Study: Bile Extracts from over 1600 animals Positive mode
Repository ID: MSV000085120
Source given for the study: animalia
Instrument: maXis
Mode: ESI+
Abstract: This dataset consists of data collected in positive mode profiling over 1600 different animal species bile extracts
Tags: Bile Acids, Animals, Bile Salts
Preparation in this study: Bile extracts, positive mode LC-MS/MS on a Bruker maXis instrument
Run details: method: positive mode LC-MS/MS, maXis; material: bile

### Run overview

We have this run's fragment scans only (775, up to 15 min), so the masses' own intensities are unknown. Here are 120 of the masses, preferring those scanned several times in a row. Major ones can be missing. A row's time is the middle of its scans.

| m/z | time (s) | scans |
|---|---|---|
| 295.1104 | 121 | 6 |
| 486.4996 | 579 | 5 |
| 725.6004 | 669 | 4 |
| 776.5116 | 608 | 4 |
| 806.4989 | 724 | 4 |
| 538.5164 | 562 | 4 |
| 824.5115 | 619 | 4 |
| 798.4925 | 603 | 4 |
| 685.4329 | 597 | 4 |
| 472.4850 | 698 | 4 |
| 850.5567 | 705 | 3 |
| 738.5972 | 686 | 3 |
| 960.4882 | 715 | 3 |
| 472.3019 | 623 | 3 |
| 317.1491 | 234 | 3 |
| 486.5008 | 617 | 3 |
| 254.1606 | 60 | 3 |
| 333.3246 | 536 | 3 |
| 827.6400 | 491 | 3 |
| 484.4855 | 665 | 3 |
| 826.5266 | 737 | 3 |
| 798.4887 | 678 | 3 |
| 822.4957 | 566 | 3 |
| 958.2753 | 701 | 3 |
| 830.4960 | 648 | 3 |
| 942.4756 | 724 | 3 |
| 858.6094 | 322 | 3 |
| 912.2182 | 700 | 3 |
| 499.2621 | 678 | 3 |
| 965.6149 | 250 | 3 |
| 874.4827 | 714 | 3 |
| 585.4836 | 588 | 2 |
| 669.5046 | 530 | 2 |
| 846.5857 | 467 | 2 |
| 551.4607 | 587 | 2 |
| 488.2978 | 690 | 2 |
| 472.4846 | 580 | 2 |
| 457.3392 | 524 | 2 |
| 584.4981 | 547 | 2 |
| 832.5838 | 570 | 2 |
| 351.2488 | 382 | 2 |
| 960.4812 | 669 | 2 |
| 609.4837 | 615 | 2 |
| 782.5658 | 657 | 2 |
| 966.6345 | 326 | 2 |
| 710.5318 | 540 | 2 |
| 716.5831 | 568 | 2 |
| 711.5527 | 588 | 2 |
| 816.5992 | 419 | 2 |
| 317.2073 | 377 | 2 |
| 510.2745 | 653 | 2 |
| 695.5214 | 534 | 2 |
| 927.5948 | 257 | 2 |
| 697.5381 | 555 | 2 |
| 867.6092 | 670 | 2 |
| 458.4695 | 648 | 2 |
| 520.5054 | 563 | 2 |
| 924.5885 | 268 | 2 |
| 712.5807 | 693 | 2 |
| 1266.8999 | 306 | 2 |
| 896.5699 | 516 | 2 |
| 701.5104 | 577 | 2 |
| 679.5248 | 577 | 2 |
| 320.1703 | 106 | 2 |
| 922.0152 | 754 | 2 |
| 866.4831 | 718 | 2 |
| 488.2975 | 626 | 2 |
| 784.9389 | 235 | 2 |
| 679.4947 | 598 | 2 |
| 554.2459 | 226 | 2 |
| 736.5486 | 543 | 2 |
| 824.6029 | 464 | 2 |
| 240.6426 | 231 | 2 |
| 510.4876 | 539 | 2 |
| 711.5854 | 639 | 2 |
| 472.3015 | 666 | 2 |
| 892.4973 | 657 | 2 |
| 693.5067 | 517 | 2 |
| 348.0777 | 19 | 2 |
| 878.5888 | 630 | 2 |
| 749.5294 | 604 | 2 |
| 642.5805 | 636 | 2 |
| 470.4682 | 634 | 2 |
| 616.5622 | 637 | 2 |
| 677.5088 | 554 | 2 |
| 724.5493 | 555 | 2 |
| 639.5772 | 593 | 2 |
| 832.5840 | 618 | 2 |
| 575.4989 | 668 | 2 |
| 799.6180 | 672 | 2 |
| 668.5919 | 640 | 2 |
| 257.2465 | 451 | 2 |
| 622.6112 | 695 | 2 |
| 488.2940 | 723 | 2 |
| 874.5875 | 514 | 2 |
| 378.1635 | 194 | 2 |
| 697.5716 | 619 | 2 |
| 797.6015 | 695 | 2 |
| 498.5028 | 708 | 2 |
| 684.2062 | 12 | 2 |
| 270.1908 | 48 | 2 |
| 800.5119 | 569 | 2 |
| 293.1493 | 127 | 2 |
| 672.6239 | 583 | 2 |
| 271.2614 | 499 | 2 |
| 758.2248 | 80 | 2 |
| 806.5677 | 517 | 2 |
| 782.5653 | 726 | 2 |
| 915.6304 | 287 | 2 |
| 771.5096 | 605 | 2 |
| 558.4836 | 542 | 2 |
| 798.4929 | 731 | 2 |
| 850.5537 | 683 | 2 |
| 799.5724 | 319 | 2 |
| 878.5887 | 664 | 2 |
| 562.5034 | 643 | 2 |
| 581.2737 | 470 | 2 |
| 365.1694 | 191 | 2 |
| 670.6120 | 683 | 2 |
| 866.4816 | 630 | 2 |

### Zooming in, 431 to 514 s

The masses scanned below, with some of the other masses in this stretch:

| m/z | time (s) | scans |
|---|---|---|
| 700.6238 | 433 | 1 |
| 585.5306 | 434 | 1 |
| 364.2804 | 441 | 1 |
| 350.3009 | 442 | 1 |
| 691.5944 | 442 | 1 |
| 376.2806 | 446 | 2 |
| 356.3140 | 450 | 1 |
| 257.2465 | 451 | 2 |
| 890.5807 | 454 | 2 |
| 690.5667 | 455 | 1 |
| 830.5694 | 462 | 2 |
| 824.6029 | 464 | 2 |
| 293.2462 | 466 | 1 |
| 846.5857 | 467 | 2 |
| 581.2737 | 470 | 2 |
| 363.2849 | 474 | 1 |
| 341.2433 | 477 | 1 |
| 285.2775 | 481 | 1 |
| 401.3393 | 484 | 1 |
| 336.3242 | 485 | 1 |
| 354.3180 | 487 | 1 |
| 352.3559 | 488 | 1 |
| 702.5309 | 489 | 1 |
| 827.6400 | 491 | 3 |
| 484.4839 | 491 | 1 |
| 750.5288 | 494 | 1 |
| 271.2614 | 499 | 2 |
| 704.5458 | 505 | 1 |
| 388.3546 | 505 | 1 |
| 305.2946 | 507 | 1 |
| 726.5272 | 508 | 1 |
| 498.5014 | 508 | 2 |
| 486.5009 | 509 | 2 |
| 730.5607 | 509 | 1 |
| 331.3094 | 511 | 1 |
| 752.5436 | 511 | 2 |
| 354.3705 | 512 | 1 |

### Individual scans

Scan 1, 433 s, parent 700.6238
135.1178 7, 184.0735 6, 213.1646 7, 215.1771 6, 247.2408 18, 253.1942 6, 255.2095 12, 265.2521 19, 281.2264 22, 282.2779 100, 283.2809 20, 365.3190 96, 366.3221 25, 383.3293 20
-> By mass alone: 135.1178 C10H15+.

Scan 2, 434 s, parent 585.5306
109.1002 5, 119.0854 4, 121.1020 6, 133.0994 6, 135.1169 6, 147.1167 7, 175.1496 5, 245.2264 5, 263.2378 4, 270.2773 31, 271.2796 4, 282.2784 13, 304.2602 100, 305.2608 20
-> Tentative formulas, best first: C38H69N2O2+ 0.22. By mass alone: 135.1169 C10H15+, 121.1020 C9H13+.

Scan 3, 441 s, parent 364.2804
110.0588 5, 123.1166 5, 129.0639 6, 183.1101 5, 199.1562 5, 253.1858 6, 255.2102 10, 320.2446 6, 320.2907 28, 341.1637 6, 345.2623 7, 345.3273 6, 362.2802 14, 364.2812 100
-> Losses from the precursor: CO2 to 320.2907.

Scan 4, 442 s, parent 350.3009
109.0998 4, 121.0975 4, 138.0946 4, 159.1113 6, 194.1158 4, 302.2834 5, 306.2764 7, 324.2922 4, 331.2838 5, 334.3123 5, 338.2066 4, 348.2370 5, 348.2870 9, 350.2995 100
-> Tentative composition C20H41NNaO2+. Another ion of the same compound would help confirm this.

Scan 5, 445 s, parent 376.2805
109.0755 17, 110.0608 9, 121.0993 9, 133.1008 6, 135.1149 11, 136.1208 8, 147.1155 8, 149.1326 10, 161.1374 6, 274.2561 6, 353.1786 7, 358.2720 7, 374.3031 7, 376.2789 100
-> Tentative composition C23H38NO3+.

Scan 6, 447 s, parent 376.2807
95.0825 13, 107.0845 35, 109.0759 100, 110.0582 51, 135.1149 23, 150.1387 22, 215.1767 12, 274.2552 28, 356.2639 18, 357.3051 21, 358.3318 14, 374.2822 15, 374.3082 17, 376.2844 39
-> Tentative composition C21H39NNaO3+. Another ion of the same compound would help confirm this. Estimated probability 0.78.
Fragment ions:
- 274.2552 = C19H32N+
- 376.2844 = C21H39NNaO3+ precursor

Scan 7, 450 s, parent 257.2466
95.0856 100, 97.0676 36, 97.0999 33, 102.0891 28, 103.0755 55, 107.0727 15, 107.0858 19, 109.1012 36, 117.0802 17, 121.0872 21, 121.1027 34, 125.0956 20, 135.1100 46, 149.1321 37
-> Likely formula C16H32O2 ([M+H]+, ion C16H33O2+). Estimated probability 0.81.
Fragment ions:
- 95.0856 = C7H11+
- 97.0999 = C7H13+
- 103.0755 = C5H11O2+
- 107.0858 = C8H11+
- 109.1012 = C8H13+
- 121.1027 = C9H13+
- 125.0956 = C8H13O+

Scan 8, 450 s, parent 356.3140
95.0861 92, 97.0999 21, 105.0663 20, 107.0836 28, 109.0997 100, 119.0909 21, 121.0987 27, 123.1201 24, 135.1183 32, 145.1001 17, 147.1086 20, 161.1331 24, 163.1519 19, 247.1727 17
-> Tentative composition C21H42NO3+. Estimated probability 0.54.
Fragment ions:
- 95.0861 = C7H11+
- 97.0999 = C7H13+
- 107.0836 = C8H11+
- 109.0997 = C8H13+
- 145.1001 = C11H13+
- 161.1331 = C12H17+

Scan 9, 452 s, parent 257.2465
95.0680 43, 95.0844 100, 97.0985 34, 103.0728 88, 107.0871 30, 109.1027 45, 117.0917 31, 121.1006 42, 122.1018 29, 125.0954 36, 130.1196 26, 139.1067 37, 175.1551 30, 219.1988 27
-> Tentative composition C16H33O2+.

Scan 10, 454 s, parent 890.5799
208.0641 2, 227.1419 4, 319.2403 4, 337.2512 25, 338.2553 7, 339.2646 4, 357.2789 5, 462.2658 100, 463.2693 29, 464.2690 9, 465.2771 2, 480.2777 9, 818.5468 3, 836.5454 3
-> Tentatively CC(CCC(=O)OC1CCC2(C)C(C1)CC(O)C1C2CC(O)C2(C)C(C(C)CCC(=O)NCCS(=O)(=O)O)CCC12)C1CCC2C3C(O)CC4CC(O)CCC4(C)C3CCC12C or a related isomer (C50H83NO10S, [M+H]+). Estimated probability 0.50.
Fragment ions:
- 319.2403 = C24H31+

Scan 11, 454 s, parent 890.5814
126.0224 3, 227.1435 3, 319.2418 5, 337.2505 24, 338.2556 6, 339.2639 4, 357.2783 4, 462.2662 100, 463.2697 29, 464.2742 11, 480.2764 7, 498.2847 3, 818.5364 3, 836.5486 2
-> Tentatively CC(CCC(=O)OC1CCC2(C)C(C1)CC(O)C1C2CC(O)C2(C)C(C(C)CCC(=O)NCCS(=O)(=O)O)CCC12)C1CCC2C3C(O)CC4CC(O)CCC4(C)C3CCC12C or a related isomer (C50H83NO10S, [M+H]+). Estimated probability 0.50.
Fragment ions:
- 337.2505 = C24H33O+
- 339.2639 = C24H35O+

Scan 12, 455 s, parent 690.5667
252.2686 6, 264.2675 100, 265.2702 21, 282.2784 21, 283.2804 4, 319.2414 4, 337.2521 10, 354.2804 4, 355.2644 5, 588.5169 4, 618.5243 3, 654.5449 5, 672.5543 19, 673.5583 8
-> Tentative formulas, best first: C42H76NO6+ 0.77. The first would be C42H75NO6 as [M+H]+. Assuming C42H76NO6+: assigned ions: 672.5543 C42H74NO5+, 654.5449 C42H72NO4+, 355.2644 C24H35O2+, 337.2521 C24H33O+, 282.2784 C18H36NO+, 264.2675 C18H34N+, 252.2686 C17H34N+. Losses from the precursor: H2O to 672.5543.

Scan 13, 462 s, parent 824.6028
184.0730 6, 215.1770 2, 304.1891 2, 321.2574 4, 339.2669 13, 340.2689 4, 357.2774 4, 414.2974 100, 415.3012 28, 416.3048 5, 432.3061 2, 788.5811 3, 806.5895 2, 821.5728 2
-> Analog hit: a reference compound | CC(CCC(=O)OC(=O)CCC(C)C1CCC2C3C(O)CC4CC(O)CCC4(C)C3CCC12C)C1CCC2C3C(O)CC4CC(O)CCC4(C)C3CCC12C | [M+H]+ | delta +57.0215 | +C2H3NO. So [M+H]+ of C50H81NO8. Treat the relationship as a lead only.
Fragment ions:
- 215.1770 = C16H23+
- 304.1891 = C18H26NO3+
- 321.2574 = C24H33+
- 339.2669 = C24H35O+
- 357.2774 = C24H37O2+
- 414.2974 = C26H40NO3+
- 788.5811 = C50H78NO6+ (loss of 2 H2O)
- 806.5895 = C50H80NO7+ (loss of H2O)

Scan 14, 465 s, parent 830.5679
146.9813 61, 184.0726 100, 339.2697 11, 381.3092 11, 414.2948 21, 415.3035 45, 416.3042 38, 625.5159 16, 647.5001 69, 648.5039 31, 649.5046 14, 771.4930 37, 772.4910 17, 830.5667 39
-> The ion is C46H82NNaO8P+. Estimated probability 0.92. Likely class: Glycerophospholipids. A better scan would help confirm this.
Fragment ions:
- 146.9813 = C2H5NaO4P+
- 339.2697 = C24H35O+
- 771.4930 = C43H73NaO8P+ (loss of C3H9N)
- 772.4910 = C42H72NNaO8P+ (loss of C4H10)
- 830.5667 = C46H82NNaO8P+ precursor

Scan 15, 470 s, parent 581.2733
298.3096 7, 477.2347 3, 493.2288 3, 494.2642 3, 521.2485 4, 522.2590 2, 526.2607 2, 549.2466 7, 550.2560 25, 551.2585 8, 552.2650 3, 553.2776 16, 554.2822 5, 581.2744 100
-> Likely formula C34H36N4O5 ([M+H]+, ion C34H37N4O5+). Estimated probability 0.86. Likely class: Tetrapyrroles and derivatives. A better scan would help confirm this.
Possible structures for C34H36N4O5 [M+H]+ (probability):
- C=CC1=C(C)c2cc3nc(c4c5[nH]c(cc6[nH]c(cc1n2)C(C)C6CC)c(C)c5C(=O)OC4=O)C(CCC(=O)OC)C3C: 0.21
- C=Cc1c2[nH]c(c1C)C=C1NC(=C3CC(=O)OC(=O)c4c3[nH]c(c4C)C=c3[nH]c(c(C)c3CC)=C2)C(CCC(=O)O)C1C: 0.09
- C=Cc1c2[nH]c(c1C)C=C1NC(=C3c4[nH]c(c(C)c4C(=O)C3C(=O)O)C=c3[nH]c(c(C)c3CC)=C2)C(CCC(=O)O)C1C: 0.03
- something else: 0.67
Fragment ions:
- 477.2347 = C28H33N2O5+
- 521.2485 = C32H33N4O3+ (loss of C2H4O2)
- 526.2607 = C33H36NO5+ (loss of CHN3)
- 549.2466 = C33H33N4O4+ (loss of CH4O)
- 553.2776 = C33H37N4O4+ (loss of CO)
- 581.2744 = C34H37N4O5+ precursor

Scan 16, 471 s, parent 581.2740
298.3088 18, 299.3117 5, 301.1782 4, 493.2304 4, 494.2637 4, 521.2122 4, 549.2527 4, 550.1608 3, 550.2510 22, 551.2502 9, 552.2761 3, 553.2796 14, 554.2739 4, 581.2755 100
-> Likely formula C34H36N4O5 ([M+H]+, ion C34H37N4O5+). Estimated probability 0.83. Likely class: Tetrapyrroles and derivatives. A better scan would help confirm this.
Possible structures for C34H36N4O5 [M+H]+ (probability):
- C=CC1=C(C)c2cc3nc(c4c5[nH]c(cc6[nH]c(cc1n2)C(C)C6CC)c(C)c5C(=O)OC4=O)C(CCC(=O)OC)C3C: 0.21
- C=Cc1c2[nH]c(c1C)C=C1NC(=C3CC(=O)OC(=O)c4c3[nH]c(c4C)C=c3[nH]c(c(C)c3CC)=C2)C(CCC(=O)O)C1C: 0.09
- C=Cc1c2[nH]c(c1C)C=C1NC(=C3c4[nH]c(c(C)c4C(=O)C3C(=O)O)C=c3[nH]c(c(C)c3CC)=C2)C(CCC(=O)O)C1C: 0.03
- something else: 0.67
Fragment ions:
- 521.2122 = C31H29N4O4+ (loss of C3H8O)
- 549.2527 = C33H33N4O4+ (loss of CH4O)
- 553.2796 = C33H37N4O4+ (loss of CO)
- 581.2755 = C34H37N4O5+ precursor

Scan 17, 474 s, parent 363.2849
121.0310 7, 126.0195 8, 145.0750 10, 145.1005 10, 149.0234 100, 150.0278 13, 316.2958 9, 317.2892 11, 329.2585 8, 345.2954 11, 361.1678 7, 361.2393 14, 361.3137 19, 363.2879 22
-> The ion is C21H40NaO3+. A better scan would help confirm this.

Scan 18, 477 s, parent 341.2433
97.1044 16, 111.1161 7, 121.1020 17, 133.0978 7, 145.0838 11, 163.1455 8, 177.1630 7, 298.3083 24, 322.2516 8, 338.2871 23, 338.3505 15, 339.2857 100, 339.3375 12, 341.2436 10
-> The ion is C21H34NaO2+. Another ion of the same compound would help confirm this. Some main peaks are unassigned, so the spectrum may be mixed.

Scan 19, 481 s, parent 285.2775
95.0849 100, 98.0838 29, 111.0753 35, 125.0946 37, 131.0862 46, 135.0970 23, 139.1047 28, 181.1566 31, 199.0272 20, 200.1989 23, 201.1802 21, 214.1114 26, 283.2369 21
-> Likely formula C18H36O2 ([M+H]+, ion C18H37O2+).

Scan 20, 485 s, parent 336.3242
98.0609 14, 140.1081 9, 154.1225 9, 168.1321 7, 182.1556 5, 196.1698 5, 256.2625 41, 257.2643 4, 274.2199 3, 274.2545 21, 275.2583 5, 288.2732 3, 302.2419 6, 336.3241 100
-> Tentative formulas, best first: C22H42NO+ 0.70. The first would be C22H41NO as [M+H]+. Assuming C22H42NO+: fragment formulas: 274.2545 C19H32N+, 256.2625 C16H34NO+, 196.1698 C12H22NO+, 154.1225 C9H16NO+, 140.1081 C8H14NO+, 98.0609 C5H8NO+.

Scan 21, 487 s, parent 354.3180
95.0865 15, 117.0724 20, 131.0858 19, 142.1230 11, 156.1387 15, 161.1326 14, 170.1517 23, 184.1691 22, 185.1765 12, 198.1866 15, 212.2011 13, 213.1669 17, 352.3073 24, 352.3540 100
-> By mass alone: 95.0865 C7H11+.

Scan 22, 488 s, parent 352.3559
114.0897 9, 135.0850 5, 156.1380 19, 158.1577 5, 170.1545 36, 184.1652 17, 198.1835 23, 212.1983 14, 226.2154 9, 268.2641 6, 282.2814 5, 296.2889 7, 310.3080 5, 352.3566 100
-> Likely amylamine-C18:1, CCCCCCCCC=CCCCCCCCC(=O)NCCCCC or a close isomer (C23H45NO, [M+H]+). Estimated probability 0.76. Likely class: Fatty Acyls.
Possible structures for C23H45NO [M+H]+ (probability):
- amylamine-C18:1, CCCCCCCCC=CCCCCCCCC(=O)NCCCCC: 0.47
- something else: 0.53
Fragment ions:
- 114.0897 = C6H12NO+
- 156.1380 = C9H18NO+
- 170.1545 = C10H20NO+
- 198.1835 = C12H24NO+
- 212.1983 = C13H26NO+
- 226.2154 = C14H28NO+
- 268.2641 = C17H34NO+ (loss of C6H12)
- 282.2814 = C18H36NO+ (loss of C5H10)
- 310.3080 = C20H40NO+ (loss of C3H6)
- 352.3566 = C23H46NO+ precursor

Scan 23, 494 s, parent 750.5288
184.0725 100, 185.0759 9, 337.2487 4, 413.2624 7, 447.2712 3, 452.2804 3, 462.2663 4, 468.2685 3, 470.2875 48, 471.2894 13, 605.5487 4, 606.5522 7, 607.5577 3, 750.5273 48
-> Likely formula C39H76NO10P ([M+H]+, ion C39H77NO10P+). Estimated probability 0.75. Likely class: Glycerophospholipids.
Fragment ions:
- 184.0725 = C5H15NO4P+
- 413.2624 = C19H42O7P+
- 470.2875 = C21H45NO8P+
- 750.5273 = C39H77NO10P+ precursor

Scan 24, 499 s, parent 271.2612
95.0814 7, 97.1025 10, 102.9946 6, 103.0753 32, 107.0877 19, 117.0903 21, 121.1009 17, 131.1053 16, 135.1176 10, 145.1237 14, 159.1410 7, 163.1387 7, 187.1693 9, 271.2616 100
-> Likely Methyl hexadecanoate, CCCCCCCCCCCCCCCC(=O)OC or a close isomer (C17H34O2, [M+H]+). Estimated probability 0.89. Likely class: Fatty Acyls.
Possible structures for C17H34O2 [M+H]+ (probability):
- Methyl hexadecanoate, CCCCCCCCCCCCCCCC(=O)OC: 0.38
- something else: 0.62
Fragment ions:
- 97.1025 = C7H13+
- 103.0753 = C5H11O2+
- 117.0903 = C6H13O2+
- 121.1009 = C9H13+
- 131.1053 = C7H15O2+
- 135.1176 = C10H15+
- 145.1237 = C8H17O2+
- 187.1693 = C11H23O2+ (loss of C6H12)
- 271.2616 = C17H35O2+ precursor

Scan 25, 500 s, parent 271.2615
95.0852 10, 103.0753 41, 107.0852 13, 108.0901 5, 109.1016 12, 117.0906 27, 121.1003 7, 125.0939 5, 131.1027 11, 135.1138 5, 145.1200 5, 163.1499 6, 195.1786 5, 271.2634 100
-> Likely formula C17H34O2 ([M+H]+, ion C17H35O2+). Estimated probability 0.95.
Fragment ions:
- 95.0852 = C7H11+
- 103.0753 = C5H11O2+
- 107.0852 = C8H11+
- 109.1016 = C8H13+
- 117.0906 = C6H13O2+
- 121.1003 = C9H13+
- 125.0939 = C8H13O+
- 145.1200 = C8H17O2+
- 271.2634 = C17H35O2+ precursor

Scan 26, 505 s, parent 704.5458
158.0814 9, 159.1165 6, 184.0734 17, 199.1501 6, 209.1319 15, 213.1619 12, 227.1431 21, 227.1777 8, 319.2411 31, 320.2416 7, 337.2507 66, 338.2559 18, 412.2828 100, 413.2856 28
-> Likely formula C42H73NO7 ([M+H]+, ion C42H74NO7+). Estimated probability 0.87.
Possible structures for C42H73NO7 [M+H]+ (probability):
- CCCCCCCCCCCCCCCC(=O)OC1CCC2(C)C(C1)CC(O)C1C2CC(O)C2(C)C(C(C)CCC(=O)NCC(=O)O)CCC12 (in silico): 0.12
- CCCCCCCCCCCCCCCC(=O)OC1CC2CC(O)CCC2(C)C2CC(O)C3(C)C(C(C)CCC(=O)NCC(=O)O)CCC3C12 (in silico): 0.04
- CCCCCCCCCCCCCCCC(=O)OC1CC2C(C(O)CC3CC(O)CCC32C)C2CCC(C(C)CCC(=O)NCC(=O)O)C12C (in silico): 0.03
- something else: 0.81
Fragment ions:
- 158.0814 = C7H12NO3+
- 159.1165 = C12H15+
- 209.1319 = C16H17+
- 213.1619 = C16H21+
- 227.1431 = C16H19O+
- 227.1777 = C17H23+
- 319.2411 = C24H31+
- 337.2507 = C24H33O+

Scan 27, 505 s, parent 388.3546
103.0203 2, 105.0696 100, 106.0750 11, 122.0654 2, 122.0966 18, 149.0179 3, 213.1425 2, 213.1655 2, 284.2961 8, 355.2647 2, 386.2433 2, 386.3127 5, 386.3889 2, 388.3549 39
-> Tentatively N-cyclohexyloctadecanamide, CCCCCCCCCCCCCCCCCC(=O)NC1CCCCC1 or a related isomer (C24H47NO, [M+Na]+). Another ion of the same compound would help confirm this. Estimated probability 0.55.
Fragment ions:
- 105.0696 = C8H9+
- 122.0966 = C8H12N+
- 284.2961 = C18H38NO+
- 388.3549 = C24H47NNaO+ precursor

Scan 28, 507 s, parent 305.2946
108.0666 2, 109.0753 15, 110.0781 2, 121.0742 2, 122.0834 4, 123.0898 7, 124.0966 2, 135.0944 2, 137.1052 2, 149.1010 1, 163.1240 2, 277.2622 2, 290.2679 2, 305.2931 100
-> Likely formula C20H36N2 ([M+H]+, ion C20H37N2+). Estimated probability 0.76.
Fragment ions:
- 109.0753 = C6H9N2+
- 121.0742 = C7H9N2+
- 123.0898 = C7H11N2+
- 137.1052 = C8H13N2+
- 163.1240 = C10H15N2+
- 277.2622 = C18H33N2+ (loss of C2H4)
- 305.2931 = C20H37N2+ precursor

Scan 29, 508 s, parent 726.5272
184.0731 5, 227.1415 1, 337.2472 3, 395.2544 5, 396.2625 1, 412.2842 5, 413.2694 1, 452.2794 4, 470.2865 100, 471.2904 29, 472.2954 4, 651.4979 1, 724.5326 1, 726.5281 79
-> Elutes with scan 26, and together they fit one molecule, C42H73NO7, as [M+H]+ there and [M+Na]+ here. The ion is then C42H73NNaO7+.
Fragment ions:
- 452.2794 = C26H39NNaO4+
- 470.2865 = C26H41NNaO5+
- 726.5281 = C42H73NNaO7+ precursor

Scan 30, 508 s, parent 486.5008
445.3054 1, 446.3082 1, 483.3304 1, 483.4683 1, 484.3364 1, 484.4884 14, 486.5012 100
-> Tentative formulas, best first: C34H64N+ 0.47.

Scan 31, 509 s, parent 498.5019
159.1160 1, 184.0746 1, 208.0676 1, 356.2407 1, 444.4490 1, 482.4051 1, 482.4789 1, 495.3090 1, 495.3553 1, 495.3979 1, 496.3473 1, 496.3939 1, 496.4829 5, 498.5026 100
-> Tentative formulas, best first: C35H64N+ 0.19.

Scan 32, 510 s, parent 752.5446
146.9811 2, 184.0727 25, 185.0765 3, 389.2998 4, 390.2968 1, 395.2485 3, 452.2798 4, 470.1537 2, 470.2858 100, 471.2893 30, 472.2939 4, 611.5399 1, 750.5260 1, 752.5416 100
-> Likely formula C44H75NO7 ([M+Na]+, ion C44H75NNaO7+). Estimated probability 0.84.
Possible structures for C44H75NO7 [M+Na]+ (probability):
- CCCCCCCCC=CCCCCCCCC(=O)OC1CCC2(C)C(C1)CC(O)C1C2CC(O)C2(C)C(C(C)CCC(=O)NCC(=O)O)CCC12 (in silico): 0.14
- CCCCCCCCC=CCCCCCCCC(=O)OC1CC2CC(O)CCC2(C)C2CC(O)C3(C)C(C(C)CCC(=O)NCC(=O)O)CCC3C12 (in silico): 0.05
- something else: 0.81

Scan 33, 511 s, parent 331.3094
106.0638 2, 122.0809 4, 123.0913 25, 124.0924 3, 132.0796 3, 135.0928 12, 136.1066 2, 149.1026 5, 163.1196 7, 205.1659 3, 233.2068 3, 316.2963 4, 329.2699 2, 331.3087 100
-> Tentative composition C22H39N2+. Estimated probability 0.52.
Fragment ions:
- 106.0638 = C7H8N+
- 123.0913 = C7H11N2+
- 132.0796 = C9H10N+
- 135.0928 = C8H11N2+
- 331.3087 = C22H39N2+ precursor

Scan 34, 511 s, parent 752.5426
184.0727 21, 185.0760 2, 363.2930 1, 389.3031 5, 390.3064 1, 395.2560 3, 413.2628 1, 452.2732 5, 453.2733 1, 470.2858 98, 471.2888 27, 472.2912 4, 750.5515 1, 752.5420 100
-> Likely formula C44H75NO7 ([M+Na]+, ion C44H75NNaO7+). Estimated probability 0.84.
Possible structures for C44H75NO7 [M+Na]+ (probability):
- CCCCCCCCC=CCCCCCCCC(=O)OC1CCC2(C)C(C1)CC(O)C1C2CC(O)C2(C)C(C(C)CCC(=O)NCC(=O)O)CCC12 (in silico): 0.14
- CCCCCCCCC=CCCCCCCCC(=O)OC1CC2CC(O)CCC2(C)C2CC(O)C3(C)C(C(C)CCC(=O)NCC(=O)O)CCC3C12 (in silico): 0.05
- something else: 0.81
Fragment ions:
- 452.2732 = C26H39NNaO4+
- 752.5420 = C44H75NNaO7+ precursor

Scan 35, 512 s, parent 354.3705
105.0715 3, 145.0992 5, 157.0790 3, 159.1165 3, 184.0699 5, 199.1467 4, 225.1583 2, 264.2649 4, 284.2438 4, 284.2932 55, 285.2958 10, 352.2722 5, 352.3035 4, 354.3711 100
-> Tentatively N-undecyldodecanamide, CCCCCCCCCCCNC(=O)CCCCCCCCCCC or a related isomer (C23H47NO, [M+H]+). Estimated probability 0.50.
Fragment ions:
- 284.2932 = C18H38NO+ (loss of C5H10)
- 354.3711 = C23H48NO+ precursor

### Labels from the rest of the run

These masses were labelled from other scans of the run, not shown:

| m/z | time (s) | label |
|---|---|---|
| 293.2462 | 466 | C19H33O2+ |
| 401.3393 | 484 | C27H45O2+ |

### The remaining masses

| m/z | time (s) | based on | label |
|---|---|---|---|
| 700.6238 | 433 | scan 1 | unknown |
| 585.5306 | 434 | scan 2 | unknown |
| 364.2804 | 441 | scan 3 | unknown |
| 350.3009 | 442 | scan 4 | tentatively C20H41NNaO2+ |
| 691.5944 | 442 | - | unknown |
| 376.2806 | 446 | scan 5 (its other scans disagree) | tentatively C23H38NO3+ |
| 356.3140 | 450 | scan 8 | tentatively C21H42NO3+ |
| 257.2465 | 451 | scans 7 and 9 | probably C16H32O2 [M+H]+ |
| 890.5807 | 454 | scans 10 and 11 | tentatively CC(CCC(=O)OC1CCC2(C)C(C1)CC(O)C1C2CC(O)C2(C)C(C(C)CCC(=O)NCCS(=O)(=O)O)CCC12)C1CCC2C3C(O)CC4CC(O)CCC4(C)C3CCC12C or an isomer, C50H83NO10S [M+H]+ |
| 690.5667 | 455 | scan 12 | unknown |
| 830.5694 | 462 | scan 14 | probably C46H82NNaO8P+ |
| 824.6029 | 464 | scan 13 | probably C50H81NO8 [M+H]+ |
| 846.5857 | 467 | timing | probably [M+Na]+ of the molecule that gives 824.6029 (C50H81NO8) |
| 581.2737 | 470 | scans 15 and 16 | probably C34H36N4O5 [M+H]+ |
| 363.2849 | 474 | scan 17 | probably C21H40NaO3+ |
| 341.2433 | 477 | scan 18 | probably C21H34NaO2+ (the spectrum may be mixed) |
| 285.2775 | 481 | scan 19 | probably C18H36O2 [M+H]+ |
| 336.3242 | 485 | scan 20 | unknown |
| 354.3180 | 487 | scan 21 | unknown |
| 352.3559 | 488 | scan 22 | likely amylamine-C18:1 or an isomer, C23H45NO [M+H]+, usually a lab contaminant |
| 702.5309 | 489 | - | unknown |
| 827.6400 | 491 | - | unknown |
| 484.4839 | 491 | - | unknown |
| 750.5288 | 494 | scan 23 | probably C39H76NO10P [M+H]+ |
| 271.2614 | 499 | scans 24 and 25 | likely Methyl hexadecanoate or an isomer, C17H34O2 [M+H]+ |
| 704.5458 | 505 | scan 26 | probably C42H73NO7 [M+H]+ |
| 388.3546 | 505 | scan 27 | tentatively N-cyclohexyloctadecanamide or an isomer, C24H47NO [M+Na]+, usually a lab contaminant |
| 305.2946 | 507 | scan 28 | probably C20H36N2 [M+H]+ |
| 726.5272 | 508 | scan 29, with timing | probably [M+Na]+ of the molecule that gives 704.5458 (C42H73NO7) |
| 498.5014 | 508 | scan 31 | unknown |
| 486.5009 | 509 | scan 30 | unknown |
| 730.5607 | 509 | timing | probably [M+H]+ of the molecule that gives 752.5436 (C44H75NO7) |
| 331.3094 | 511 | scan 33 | tentatively C22H39N2+ |
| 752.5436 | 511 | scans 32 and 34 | probably C44H75NO7 [M+Na]+ |
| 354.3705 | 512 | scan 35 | tentatively N-undecyldodecanamide or an isomer, C23H47NO [M+H]+ |

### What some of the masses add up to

- At 464 s, 2 masses probably come from one molecule, C50H81NO8: 824.6029 [M+H]+ and 846.5857 [M+Na]+.
- At 505 s, 2 masses probably come from one molecule, C42H73NO7: 704.5458 [M+H]+ and 726.5272 [M+Na]+.
- At 511 s, 2 masses probably come from one molecule, C44H75NO7: 752.5436 [M+Na]+ and 730.5607 [M+H]+.